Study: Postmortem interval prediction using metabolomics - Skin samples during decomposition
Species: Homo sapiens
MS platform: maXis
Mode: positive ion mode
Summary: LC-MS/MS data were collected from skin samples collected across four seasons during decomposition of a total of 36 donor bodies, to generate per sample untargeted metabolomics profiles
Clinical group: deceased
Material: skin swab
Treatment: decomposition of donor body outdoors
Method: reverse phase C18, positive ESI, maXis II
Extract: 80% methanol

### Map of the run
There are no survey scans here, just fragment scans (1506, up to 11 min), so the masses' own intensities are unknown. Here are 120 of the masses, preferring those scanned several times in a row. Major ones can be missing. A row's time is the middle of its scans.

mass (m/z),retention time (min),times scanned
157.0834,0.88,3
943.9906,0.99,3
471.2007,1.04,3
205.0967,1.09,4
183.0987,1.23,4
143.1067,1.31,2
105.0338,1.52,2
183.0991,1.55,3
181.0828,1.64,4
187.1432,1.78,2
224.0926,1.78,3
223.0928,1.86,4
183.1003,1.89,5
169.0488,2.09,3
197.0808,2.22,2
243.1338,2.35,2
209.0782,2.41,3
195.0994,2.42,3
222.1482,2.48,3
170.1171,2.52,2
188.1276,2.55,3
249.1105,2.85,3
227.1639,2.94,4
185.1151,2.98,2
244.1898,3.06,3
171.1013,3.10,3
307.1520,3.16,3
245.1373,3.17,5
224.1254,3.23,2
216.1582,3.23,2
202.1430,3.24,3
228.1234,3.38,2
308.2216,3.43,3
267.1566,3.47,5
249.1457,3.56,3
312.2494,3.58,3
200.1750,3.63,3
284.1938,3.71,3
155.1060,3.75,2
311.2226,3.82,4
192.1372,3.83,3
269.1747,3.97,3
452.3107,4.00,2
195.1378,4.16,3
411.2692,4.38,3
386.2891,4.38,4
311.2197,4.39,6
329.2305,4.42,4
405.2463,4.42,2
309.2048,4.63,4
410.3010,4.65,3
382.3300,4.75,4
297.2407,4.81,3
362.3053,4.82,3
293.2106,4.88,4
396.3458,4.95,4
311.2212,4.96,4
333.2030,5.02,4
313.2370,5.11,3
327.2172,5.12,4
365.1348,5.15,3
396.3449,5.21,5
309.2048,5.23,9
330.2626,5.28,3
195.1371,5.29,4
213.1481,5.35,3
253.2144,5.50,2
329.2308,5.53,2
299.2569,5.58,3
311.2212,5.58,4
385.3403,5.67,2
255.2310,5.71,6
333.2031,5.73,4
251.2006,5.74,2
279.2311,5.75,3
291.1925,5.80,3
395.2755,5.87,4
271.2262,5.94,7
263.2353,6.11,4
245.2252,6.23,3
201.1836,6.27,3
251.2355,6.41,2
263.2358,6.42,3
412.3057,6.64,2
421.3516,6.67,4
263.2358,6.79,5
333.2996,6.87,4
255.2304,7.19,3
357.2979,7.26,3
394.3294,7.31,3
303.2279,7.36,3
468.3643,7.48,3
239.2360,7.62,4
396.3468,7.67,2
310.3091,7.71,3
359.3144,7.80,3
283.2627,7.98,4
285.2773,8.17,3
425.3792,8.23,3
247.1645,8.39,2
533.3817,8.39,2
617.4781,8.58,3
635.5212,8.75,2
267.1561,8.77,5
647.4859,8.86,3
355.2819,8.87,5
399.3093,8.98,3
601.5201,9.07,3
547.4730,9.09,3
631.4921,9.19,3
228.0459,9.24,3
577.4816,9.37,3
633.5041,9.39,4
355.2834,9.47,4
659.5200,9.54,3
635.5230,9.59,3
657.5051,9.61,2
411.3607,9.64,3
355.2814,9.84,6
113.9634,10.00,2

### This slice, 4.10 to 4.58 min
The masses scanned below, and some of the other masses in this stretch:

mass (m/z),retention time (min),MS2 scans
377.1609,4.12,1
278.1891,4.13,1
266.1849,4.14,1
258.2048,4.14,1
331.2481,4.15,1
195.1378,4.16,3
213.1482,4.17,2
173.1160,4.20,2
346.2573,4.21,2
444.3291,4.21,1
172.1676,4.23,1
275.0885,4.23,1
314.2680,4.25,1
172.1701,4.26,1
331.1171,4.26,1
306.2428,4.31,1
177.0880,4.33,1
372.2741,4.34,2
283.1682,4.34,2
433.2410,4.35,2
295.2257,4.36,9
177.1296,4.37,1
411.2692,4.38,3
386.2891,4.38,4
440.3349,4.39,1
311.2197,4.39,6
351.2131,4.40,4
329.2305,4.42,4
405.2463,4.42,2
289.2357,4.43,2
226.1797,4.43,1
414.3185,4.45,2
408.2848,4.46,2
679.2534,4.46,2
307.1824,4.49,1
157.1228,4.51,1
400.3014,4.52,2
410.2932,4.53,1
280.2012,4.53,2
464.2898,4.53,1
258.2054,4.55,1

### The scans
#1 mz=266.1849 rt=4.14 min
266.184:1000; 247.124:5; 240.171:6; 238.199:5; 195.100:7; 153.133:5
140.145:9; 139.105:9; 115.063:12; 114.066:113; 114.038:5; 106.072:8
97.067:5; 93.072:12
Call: By mass alone: 140.145 C9H18N+. Formula candidates: C14H24N3O2+ 0.49.

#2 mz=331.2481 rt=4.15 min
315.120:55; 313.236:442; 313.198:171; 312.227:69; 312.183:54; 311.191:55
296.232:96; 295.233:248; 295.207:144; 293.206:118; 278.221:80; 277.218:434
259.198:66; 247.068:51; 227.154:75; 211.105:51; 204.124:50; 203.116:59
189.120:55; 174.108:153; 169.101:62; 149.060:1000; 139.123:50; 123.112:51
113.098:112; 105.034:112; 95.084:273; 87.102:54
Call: Best ion formula, uncertain: C18H35O5+. This ion alone may not settle the call. (p = 0.80).
Assigned peaks:
313.236 = C18H33O4+
277.218 = C18H29O2+
169.101 = C13H13+
149.060 = C9H9O2+
113.098 = C7H13O+
105.034 = C7H5O+
95.084 = C7H11+

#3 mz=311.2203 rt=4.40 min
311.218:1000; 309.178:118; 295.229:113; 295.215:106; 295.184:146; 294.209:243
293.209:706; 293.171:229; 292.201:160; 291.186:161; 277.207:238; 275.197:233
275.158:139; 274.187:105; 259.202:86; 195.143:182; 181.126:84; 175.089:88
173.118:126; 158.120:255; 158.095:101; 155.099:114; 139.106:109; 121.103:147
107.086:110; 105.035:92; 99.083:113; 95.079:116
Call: Mass differences fit H2O to 293.209. By mass alone: 121.103 C9H13+.

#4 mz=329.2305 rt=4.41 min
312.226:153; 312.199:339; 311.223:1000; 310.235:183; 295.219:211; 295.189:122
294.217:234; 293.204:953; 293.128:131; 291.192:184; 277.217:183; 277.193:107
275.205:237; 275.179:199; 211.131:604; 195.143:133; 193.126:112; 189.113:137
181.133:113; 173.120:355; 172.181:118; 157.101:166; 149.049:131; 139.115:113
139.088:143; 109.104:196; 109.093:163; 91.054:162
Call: The ion is C18H33O5+. This scan alone may not settle the call. Much of the strong signal is not assigned to this ion.

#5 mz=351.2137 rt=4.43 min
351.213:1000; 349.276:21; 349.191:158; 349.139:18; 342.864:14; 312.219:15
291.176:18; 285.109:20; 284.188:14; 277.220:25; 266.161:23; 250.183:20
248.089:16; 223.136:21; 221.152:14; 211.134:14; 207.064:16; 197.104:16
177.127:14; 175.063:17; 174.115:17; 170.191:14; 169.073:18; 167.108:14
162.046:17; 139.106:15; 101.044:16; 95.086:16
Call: Best ion formula, uncertain: C20H31O5+. This scan alone may not settle the call.

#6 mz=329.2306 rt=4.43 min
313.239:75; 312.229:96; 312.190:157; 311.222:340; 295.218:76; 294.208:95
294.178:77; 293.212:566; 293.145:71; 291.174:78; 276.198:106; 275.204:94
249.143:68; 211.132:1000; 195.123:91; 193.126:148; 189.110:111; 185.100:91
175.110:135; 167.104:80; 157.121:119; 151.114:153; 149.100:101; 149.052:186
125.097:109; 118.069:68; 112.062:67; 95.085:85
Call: Best ion formula, uncertain: C18H33O5+. (p = 0.83).
Assigned peaks:
311.222 = C18H31O4+
293.212 = C18H29O3+
211.132 = C12H19O3+
195.123 = C8H19O5+
157.121 = C9H17O2+
125.097 = C8H13O+
95.085 = C7H11+

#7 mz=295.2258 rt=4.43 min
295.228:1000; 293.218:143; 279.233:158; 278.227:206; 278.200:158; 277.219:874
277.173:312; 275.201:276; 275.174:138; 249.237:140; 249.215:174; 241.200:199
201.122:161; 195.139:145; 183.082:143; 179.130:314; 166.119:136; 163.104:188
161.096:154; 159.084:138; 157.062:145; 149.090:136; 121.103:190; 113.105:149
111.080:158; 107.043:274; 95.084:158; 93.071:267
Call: Best ion formula, uncertain: C18H31O3+. Much of the strong signal is not assigned to this ion.

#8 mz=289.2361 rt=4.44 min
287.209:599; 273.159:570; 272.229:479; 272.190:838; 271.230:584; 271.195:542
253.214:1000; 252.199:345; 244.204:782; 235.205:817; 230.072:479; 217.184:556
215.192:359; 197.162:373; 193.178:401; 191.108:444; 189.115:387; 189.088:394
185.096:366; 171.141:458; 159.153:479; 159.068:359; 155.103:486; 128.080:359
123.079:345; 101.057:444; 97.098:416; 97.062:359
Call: Best ion formula, uncertain: C16H33O4+. Much of the strong signal is not assigned to this ion.

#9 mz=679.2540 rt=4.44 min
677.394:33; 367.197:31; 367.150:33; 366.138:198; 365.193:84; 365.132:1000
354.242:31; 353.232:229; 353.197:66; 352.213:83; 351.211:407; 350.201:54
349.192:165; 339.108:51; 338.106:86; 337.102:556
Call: Formula candidates: C33H43O15+ 0.29.

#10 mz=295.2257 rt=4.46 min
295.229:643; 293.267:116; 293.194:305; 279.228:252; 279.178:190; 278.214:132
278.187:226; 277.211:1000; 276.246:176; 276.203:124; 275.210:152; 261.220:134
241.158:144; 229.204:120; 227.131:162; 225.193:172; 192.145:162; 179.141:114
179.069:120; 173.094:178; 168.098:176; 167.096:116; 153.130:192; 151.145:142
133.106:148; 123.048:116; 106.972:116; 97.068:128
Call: Best ion formula, uncertain: C18H31O3+. This scan alone may not settle the call. Much of the strong signal is not assigned to this ion.

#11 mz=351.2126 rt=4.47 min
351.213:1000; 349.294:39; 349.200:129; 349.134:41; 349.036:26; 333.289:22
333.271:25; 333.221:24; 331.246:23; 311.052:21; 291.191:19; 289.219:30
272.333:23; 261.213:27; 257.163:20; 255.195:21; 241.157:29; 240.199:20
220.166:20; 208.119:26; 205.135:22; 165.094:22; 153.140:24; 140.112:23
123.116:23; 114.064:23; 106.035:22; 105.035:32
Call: Best ion formula, uncertain: C20H31O5+. This scan alone may not settle the call.

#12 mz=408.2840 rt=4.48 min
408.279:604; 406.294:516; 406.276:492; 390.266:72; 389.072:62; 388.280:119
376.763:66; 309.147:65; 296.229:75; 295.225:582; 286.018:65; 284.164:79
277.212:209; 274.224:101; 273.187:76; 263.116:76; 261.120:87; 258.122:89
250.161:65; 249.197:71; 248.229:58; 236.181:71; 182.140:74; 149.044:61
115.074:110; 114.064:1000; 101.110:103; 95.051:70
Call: Mass differences fit HF to 388.280. By mass alone: 95.051 C6H7O+.

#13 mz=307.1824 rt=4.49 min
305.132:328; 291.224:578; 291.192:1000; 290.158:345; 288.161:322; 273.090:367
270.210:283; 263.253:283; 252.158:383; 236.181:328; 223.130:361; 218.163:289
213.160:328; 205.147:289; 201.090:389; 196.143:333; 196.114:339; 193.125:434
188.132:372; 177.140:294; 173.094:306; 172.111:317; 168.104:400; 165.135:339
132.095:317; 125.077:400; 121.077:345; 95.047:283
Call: Mass differences fit NH3 to 290.158.

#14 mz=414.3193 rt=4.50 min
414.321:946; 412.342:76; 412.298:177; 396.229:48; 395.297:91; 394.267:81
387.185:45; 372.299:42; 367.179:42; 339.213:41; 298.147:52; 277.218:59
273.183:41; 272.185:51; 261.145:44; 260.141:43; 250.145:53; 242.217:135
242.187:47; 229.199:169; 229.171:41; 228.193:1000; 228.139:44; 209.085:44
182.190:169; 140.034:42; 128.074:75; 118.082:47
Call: Best ion formula, uncertain: C23H44NO5+. This scan alone may not settle the call.

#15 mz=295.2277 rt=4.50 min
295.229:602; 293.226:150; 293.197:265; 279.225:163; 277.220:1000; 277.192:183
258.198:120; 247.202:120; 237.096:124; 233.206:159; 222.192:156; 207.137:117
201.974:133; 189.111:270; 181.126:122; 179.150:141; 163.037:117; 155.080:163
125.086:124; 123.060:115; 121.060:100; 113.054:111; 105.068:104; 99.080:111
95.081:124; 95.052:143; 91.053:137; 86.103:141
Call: Best ion formula, uncertain: C18H31O3+. This scan alone may not settle the call.

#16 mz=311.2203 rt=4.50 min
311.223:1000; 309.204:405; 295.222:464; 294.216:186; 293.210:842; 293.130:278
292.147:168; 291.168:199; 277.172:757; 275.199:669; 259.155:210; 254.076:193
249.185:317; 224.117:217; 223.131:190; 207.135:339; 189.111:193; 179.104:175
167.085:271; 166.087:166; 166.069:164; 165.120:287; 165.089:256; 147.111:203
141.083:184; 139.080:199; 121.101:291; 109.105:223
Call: Best ion formula, uncertain: C18H31O4+. Much of the strong signal is not assigned to this ion.

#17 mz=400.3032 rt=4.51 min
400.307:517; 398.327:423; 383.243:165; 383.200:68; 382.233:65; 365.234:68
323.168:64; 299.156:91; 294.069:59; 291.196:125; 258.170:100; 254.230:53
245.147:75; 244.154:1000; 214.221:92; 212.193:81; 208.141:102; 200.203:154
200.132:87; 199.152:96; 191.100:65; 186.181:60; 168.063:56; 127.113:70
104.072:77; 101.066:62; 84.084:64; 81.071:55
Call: By mass alone: 104.072 C4H10NO2+, 81.071 C6H9+.

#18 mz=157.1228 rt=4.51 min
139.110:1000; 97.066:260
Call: C9H17O2+; most likely C9H16O2 as [M+H]+. No structure assigned. This scan alone may not settle the call. (p = 0.77).
Possible structures for C9H16O2 [M+H]+ (probability):
7-propyloxepan-2-one, CCCC1CCCCC(=O)O1 (7%)
-Nonanolactone, CCCCCC1CCC(=O)O1 (5%)
ethyl 2-heptenoate, CCCCC=CC(=O)OCC (4%)
something else (84%)
Assigned peaks:
139.110 = C9H15O+
97.066 = C6H9O+

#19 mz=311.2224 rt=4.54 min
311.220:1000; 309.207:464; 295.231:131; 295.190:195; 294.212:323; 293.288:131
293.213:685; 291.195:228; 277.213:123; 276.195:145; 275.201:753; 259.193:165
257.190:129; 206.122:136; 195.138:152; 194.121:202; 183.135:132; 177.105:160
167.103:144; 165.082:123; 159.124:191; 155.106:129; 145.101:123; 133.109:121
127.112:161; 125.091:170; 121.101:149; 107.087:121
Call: Best ion formula, uncertain: C18H31O4+.

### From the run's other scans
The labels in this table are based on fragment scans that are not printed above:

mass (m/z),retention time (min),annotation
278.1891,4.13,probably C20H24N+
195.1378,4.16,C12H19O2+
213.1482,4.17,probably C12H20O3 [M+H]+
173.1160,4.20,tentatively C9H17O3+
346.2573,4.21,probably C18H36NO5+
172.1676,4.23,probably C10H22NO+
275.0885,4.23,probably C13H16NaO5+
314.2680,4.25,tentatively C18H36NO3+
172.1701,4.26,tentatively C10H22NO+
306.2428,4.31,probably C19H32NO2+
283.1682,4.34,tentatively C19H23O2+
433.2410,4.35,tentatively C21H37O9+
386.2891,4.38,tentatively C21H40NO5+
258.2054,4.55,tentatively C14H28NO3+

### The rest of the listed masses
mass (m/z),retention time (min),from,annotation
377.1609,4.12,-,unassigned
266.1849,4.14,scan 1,unassigned
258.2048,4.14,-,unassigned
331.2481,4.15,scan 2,tentatively C18H35O5+
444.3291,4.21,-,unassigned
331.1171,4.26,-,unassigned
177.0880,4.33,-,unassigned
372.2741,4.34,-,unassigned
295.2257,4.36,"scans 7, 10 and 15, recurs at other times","tentatively C18H31O3+ (the spectrum may be mixed) (perhaps background, or a peak's tail)"
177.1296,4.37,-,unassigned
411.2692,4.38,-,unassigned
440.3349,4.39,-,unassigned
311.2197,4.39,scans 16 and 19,tentatively C18H31O4+ (the spectrum may be mixed)
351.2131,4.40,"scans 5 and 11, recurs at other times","tentatively C20H31O5+ (perhaps background, or a peak's tail)"
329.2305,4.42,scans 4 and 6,probably C18H33O5+ (the spectrum may be mixed)
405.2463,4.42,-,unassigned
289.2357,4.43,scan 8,tentatively C16H33O4+ (the spectrum may be mixed)
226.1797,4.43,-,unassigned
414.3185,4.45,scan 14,tentatively C23H44NO5+
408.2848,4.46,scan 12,unassigned
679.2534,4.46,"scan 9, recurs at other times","unassigned (perhaps background, or a peak's tail)"
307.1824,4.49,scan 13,unassigned
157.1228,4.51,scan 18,probably C9H16O2 [M+H]+
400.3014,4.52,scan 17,unassigned
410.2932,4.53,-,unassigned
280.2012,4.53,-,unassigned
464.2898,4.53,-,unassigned